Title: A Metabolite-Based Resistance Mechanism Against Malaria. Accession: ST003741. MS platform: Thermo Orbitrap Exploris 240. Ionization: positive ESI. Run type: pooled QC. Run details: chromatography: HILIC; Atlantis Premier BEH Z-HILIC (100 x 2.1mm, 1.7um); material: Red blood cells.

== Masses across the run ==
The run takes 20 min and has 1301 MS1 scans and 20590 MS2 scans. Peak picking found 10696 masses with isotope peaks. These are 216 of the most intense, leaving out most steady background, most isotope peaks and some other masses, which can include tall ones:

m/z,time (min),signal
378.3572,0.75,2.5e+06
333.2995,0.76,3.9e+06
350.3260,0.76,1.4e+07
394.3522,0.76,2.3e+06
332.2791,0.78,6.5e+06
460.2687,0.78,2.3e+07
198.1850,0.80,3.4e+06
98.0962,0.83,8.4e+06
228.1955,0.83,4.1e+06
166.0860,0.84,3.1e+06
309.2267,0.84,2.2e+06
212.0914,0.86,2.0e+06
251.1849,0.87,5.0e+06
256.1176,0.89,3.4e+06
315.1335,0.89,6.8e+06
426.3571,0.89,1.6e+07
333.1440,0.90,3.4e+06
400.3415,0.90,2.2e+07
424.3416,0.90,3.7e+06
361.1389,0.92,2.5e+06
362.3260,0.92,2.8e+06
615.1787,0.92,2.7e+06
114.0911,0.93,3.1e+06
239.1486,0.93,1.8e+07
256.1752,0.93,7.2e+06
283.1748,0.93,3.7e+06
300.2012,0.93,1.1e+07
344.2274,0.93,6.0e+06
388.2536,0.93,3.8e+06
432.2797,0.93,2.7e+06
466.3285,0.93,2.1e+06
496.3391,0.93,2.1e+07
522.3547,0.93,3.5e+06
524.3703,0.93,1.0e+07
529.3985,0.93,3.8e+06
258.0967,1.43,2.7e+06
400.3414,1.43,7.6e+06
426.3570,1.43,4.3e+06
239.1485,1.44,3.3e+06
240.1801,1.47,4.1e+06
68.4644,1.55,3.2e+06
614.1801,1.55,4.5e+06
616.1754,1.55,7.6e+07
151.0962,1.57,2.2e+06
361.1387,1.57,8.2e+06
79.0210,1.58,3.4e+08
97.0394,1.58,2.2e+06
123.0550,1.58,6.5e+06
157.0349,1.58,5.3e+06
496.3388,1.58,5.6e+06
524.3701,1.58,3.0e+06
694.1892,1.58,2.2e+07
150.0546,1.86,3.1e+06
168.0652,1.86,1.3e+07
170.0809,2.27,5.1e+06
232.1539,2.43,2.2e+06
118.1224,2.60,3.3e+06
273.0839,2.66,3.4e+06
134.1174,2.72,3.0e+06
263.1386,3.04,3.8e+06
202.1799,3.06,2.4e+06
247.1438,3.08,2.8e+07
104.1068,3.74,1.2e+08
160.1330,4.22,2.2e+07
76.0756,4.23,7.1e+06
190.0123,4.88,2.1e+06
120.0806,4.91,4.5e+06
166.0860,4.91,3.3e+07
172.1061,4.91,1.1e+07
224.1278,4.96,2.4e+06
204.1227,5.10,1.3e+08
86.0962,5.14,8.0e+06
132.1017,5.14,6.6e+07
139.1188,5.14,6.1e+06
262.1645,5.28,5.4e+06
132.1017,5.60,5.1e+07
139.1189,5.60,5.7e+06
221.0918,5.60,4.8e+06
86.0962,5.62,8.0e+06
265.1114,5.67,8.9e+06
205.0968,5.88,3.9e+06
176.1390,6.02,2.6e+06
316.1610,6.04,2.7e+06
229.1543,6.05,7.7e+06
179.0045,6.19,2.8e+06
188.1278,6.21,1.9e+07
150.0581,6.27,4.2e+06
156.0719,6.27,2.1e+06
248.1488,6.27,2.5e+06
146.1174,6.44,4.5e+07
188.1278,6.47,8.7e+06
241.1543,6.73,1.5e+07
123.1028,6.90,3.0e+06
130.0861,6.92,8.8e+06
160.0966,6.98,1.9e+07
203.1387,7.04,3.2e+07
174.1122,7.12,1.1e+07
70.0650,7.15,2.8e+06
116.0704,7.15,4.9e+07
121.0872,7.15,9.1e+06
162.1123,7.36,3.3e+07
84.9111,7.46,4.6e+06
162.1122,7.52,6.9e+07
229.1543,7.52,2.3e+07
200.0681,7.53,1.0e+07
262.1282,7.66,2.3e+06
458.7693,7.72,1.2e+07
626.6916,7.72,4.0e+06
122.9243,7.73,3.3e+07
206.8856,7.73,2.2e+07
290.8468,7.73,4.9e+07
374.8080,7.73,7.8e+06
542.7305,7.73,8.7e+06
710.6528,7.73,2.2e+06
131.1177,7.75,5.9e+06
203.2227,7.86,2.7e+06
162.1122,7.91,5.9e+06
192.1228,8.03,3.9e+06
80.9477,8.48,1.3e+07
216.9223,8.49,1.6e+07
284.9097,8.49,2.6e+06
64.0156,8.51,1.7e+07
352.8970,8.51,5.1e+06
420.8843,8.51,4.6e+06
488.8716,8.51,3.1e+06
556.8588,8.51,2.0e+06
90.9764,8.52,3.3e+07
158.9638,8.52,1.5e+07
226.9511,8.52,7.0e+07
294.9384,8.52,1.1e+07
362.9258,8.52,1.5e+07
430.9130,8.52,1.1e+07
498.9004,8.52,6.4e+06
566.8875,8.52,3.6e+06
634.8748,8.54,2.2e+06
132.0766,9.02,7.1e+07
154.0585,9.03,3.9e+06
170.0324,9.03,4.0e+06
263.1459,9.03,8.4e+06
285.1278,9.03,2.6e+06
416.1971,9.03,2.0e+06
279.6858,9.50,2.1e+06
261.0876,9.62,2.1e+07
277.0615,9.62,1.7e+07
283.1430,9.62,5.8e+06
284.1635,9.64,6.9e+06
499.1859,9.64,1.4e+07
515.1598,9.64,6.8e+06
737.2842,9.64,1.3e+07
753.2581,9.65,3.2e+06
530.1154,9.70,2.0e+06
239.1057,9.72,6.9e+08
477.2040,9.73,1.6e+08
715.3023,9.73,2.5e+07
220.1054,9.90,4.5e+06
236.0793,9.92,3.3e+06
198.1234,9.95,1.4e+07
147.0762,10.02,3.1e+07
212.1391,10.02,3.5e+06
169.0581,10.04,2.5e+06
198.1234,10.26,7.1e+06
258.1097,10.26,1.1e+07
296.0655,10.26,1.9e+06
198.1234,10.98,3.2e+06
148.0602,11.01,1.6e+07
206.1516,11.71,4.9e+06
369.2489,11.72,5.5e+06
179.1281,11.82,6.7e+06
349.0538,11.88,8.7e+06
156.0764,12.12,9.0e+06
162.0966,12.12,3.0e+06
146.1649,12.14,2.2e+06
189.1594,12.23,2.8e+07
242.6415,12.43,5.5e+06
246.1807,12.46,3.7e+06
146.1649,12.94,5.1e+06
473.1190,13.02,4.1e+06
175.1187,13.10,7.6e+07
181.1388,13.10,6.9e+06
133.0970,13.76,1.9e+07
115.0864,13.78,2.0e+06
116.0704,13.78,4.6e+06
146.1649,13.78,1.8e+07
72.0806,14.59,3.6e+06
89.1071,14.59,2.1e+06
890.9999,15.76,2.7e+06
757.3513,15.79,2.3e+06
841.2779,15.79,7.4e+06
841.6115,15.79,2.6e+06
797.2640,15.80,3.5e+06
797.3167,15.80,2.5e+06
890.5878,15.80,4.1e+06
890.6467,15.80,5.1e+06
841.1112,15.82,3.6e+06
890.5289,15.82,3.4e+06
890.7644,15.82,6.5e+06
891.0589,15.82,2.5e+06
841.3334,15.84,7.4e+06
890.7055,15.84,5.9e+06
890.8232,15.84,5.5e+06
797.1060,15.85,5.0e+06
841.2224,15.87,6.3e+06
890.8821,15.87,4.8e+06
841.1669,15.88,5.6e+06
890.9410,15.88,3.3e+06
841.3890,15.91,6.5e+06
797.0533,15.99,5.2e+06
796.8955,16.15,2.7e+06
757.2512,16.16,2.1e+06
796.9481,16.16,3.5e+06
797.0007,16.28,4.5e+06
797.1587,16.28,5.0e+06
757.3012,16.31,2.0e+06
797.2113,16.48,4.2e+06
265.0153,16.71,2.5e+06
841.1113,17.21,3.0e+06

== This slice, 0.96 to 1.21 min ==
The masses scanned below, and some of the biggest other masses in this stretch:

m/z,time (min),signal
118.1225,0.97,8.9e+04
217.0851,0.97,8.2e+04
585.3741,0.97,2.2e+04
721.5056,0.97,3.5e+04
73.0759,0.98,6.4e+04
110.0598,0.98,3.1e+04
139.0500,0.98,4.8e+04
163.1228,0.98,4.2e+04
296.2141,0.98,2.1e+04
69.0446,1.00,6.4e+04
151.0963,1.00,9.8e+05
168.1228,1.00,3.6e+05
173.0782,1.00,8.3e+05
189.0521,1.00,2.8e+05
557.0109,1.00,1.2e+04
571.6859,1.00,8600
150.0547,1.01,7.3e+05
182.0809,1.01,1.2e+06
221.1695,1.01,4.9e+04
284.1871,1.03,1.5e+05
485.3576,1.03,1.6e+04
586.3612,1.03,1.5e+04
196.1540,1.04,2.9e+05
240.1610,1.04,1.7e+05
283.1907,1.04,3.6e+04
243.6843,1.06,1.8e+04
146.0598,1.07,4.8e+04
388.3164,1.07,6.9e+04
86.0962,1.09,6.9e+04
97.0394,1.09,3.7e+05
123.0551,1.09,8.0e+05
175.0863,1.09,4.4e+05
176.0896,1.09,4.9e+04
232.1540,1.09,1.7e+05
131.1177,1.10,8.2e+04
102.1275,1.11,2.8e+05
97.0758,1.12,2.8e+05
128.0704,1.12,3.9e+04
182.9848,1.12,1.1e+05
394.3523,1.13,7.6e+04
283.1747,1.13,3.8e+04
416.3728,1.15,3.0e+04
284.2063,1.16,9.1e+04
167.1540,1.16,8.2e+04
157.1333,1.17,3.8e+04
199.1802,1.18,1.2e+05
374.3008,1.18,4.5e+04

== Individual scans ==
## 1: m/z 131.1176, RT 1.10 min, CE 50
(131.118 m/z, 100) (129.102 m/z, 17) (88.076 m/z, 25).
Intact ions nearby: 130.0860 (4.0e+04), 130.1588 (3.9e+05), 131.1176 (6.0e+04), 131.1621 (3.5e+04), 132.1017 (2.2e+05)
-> Tentatively 1-Piperazineethanol, OCCN1CCNCC1 (C6H14N2O, [M+H]+). A better scan would help confirm this.
Assigned peaks: 131.118: C6H15N2O+ precursor; 88.076: C4H10NO+
Candidates for C6H14N2O [M+H]+, with the chance of each: 1-Piperazineethanol, OCCN1CCNCC1, p=0.56; 2-(diazinan-1-yl)ethanol, OCCN1CCCCN1, p=0.04; none of these, p=0.40

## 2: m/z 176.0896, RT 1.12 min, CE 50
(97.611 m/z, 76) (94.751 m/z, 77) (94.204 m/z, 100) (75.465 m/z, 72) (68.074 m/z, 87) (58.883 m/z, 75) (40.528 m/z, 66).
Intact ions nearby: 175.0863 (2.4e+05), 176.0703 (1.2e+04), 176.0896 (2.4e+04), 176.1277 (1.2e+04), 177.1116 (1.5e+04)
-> Ion formula C10H11N2O+; adduct and structure open. What was isolated is the M+1 isotope of that ion. The spectrum may be mixed.

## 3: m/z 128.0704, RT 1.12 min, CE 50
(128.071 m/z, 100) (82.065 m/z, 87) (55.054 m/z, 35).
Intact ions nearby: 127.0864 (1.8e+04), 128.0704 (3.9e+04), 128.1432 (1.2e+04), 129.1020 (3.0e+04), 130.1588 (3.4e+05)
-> Ion formula C6H10NO2+; adduct and structure open.
Assigned peaks: 128.071: C6H10NO2+ precursor; 82.065: C5H8N+; 55.054: C4H7+
Candidates, with the chance of each: O=C(O)C1=NCCCC1 as [M+H]+, p=0.31; Isoguvacine, O=C(O)C1=CCNCC1 as [M+H]+, p=0.07; O=C(O)C1CCC(O)CN1 as [M+H-H2O]+, p=0.04; 4-Methylene-proline, C=C1CNC(C(=O)O)C1 as [M+H]+, p=0.04; none of these, p=0.54

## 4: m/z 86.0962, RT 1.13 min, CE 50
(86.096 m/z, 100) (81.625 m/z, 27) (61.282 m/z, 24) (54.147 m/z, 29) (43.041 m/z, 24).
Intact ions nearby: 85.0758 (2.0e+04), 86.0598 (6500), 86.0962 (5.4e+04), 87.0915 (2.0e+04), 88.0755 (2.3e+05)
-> Ion formula C5H12N+; adduct and structure open. A better scan would help confirm this.

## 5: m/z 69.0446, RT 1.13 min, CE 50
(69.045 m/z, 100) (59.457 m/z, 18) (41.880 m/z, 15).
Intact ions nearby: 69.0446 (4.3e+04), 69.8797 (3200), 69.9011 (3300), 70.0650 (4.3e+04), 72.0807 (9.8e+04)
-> Ion formula probably C3H5N2+. May be an in-source fragment.

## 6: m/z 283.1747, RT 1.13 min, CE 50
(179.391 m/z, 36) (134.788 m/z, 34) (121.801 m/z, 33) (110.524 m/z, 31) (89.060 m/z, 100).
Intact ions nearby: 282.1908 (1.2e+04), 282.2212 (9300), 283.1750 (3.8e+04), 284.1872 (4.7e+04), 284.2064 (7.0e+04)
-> Ion formula C12H27O7+; adduct and structure open. A better scan would help confirm this. Much of the strong signal is not assigned to this ion.

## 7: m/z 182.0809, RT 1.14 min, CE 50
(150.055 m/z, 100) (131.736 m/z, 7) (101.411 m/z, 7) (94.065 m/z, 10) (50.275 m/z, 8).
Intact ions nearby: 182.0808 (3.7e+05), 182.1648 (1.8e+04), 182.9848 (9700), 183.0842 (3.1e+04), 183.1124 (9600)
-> C9H12NO3+; most likely C9H11NO3 as [M+H]+. No structure assigned.
Assigned peaks: 150.055: C8H8NO2+; 94.065: C6H8N+

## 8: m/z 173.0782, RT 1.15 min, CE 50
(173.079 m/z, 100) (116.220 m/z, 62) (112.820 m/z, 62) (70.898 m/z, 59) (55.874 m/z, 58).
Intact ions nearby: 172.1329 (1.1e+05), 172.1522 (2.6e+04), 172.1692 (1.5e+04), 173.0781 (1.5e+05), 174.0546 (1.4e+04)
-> Ion formula C6H14NaO4+; adduct and structure open. This ion alone may not settle the call. Much of the strong signal is not assigned to this ion.

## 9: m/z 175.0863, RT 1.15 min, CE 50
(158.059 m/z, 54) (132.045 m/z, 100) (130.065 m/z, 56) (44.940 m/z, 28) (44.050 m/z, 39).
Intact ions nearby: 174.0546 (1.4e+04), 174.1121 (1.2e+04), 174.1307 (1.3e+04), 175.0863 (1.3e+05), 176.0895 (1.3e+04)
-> C10H11N2O+; most likely C10H10N2O as [M+H]+. No structure assigned.
Assigned peaks: 158.059: C10H8NO+; 132.045: C8H6NO+; 130.065: C9H8N+; 44.050: C2H6N+

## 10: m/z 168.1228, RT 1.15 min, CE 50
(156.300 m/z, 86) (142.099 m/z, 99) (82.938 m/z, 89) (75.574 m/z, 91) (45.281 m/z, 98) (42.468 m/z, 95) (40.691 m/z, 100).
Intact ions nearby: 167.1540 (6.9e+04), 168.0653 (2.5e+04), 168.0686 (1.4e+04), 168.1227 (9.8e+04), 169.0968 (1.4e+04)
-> Appears at about the same time as scan 8, and together they fit one molecule, C6H14O4, as [M+Na]+ there and [M+NH4]+ here. That would make the ion C6H18NO4+.

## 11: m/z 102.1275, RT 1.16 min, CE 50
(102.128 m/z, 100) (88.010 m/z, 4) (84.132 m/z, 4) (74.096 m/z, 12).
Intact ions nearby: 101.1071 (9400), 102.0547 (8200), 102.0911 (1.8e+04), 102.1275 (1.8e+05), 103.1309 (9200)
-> [M+H]+ of C6H15N, probably Triethylamine, CCN(CC)CC. Likely class: Organonitrogen compounds. A better scan would help confirm this.
Assigned peaks: 102.128: C6H16N+ precursor; 74.096: C4H12N+
Candidates for C6H15N [M+H]+, with the chance of each: Triethylamine, CCN(CC)CC, p=0.72; none of these, p=0.28

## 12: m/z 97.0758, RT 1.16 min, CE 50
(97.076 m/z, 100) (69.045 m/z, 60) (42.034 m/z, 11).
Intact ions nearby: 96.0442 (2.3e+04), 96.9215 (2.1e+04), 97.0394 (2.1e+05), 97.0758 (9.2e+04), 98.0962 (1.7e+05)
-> C5H9N2+; most likely C5H8N2 as [M+H]+. No structure assigned. The spectrum may be mixed.
Assigned peaks: 97.076: C5H9N2+ precursor; 69.045: C3H5N2+; 42.034: C2H4N+

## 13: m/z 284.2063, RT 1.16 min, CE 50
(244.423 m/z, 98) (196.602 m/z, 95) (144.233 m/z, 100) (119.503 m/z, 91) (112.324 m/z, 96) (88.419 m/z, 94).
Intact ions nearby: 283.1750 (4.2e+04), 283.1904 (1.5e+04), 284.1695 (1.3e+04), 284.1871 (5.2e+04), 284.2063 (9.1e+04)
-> Ion formula probably C12H30NO6+. A better scan would help confirm this. Much of the strong signal is not assigned to this ion.

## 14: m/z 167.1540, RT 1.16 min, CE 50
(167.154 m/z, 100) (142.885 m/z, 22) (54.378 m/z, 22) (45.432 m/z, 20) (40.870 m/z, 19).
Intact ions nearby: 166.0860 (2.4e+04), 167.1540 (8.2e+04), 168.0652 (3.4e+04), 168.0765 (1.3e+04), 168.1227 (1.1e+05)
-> Ion formula probably C10H19N2+. A better scan would help confirm this.

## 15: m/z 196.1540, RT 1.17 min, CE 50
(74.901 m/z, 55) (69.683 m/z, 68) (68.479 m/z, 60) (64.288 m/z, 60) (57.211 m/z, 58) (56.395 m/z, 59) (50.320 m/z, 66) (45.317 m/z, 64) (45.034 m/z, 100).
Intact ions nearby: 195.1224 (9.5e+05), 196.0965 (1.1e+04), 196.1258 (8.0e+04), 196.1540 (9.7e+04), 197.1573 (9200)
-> Ion formula C8H22NO4+; adduct and structure open. A better scan would help confirm this. Much of the strong signal is not assigned to this ion. The spectrum may be mixed.

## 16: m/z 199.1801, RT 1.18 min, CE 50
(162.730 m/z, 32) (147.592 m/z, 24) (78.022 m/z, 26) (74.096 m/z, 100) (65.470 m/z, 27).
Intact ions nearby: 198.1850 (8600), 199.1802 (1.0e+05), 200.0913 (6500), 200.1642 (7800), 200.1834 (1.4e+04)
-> Ion formula C11H23N2O+; adduct and structure open. A better scan would help confirm this.

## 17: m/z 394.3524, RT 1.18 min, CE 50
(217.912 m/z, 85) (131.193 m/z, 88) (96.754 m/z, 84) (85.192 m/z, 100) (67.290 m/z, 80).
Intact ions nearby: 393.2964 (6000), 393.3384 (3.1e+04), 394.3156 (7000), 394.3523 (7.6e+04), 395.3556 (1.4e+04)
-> Ion formula C21H48NO5+; adduct and structure open. A better scan would help confirm this. Much of the strong signal is not assigned to this ion.

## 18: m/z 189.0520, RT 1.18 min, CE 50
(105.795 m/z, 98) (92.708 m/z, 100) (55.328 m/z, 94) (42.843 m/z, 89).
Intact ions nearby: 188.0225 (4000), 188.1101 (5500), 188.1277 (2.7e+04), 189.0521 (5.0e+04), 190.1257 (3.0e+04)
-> Elutes with scan 8, and together they fit one molecule, C6H14O4, as [M+Na]+ there and [M+K]+ here. So this ion is probably C6H14KO4+.

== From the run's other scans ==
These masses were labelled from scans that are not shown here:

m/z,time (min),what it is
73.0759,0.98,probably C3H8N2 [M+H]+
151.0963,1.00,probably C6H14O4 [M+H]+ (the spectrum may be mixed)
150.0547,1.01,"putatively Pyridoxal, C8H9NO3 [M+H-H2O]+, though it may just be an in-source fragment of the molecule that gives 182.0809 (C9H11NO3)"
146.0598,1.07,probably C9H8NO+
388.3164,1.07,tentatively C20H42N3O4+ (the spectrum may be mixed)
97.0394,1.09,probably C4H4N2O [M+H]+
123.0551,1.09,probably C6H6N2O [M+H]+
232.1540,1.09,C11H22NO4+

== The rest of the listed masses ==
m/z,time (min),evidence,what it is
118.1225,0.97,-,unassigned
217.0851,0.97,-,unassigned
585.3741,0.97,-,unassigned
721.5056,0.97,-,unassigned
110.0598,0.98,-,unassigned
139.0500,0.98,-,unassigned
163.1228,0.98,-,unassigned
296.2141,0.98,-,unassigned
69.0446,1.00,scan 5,tentatively C3H5N2+
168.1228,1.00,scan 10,"tentatively C6H18NO4+ (the spectrum may be mixed), in a PEG-type series, so probably a contaminant"
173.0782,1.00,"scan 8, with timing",probably [M+Na]+ of the molecule that gives 151.0963 (C6H14O4)
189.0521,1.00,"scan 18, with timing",probably [M+K]+ of the molecule that gives 151.0963 (C6H14O4)
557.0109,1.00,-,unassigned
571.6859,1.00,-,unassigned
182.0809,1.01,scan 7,probably C9H11NO3 [M+H]+
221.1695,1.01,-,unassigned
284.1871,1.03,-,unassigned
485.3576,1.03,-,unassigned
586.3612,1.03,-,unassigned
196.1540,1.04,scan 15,probably C8H22NO4+ (the spectrum may be mixed)
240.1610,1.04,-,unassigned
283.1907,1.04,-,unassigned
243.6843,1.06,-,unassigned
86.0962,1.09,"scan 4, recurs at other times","probably C5H12N+ (perhaps background, or a peak's tail)"
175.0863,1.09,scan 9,probably C10H10N2O [M+H]+
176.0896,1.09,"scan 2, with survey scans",probably an isotope peak of 175.0863
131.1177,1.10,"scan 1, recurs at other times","tentatively 1-Piperazineethanol, C6H14N2O [M+H]+, usually a lab contaminant (perhaps background, or a peak's tail)"
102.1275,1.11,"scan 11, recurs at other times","likely Triethylamine, C6H15N [M+H]+, usually a lab contaminant (perhaps background, or a peak's tail)"
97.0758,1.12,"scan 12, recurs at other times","probably C5H8N2 [M+H]+ (the spectrum may be mixed) (perhaps background, or a peak's tail)"
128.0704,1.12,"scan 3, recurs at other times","C6H10NO2+ (perhaps background, or a peak's tail)"
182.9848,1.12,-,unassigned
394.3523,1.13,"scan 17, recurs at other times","probably C21H48NO5+ (the spectrum may be mixed) (perhaps background, or a peak's tail)"
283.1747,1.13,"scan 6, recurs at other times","probably C12H27O7+ (the spectrum may be mixed) (perhaps background, or a peak's tail)"
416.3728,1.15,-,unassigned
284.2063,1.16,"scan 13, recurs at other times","tentatively C12H30NO6+ (the spectrum may be mixed) (perhaps background, or a peak's tail)"
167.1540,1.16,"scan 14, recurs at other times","tentatively C10H19N2+ (perhaps background, or a peak's tail)"
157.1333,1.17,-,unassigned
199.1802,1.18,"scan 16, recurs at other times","probably C11H23N2O+ (perhaps background, or a peak's tail)"
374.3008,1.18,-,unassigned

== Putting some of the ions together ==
- At 1.00 min, 3 masses probably come from one molecule, C6H14O4: 151.0963 [M+H]+, 173.0782 [M+Na]+ and 189.0521 [M+K]+.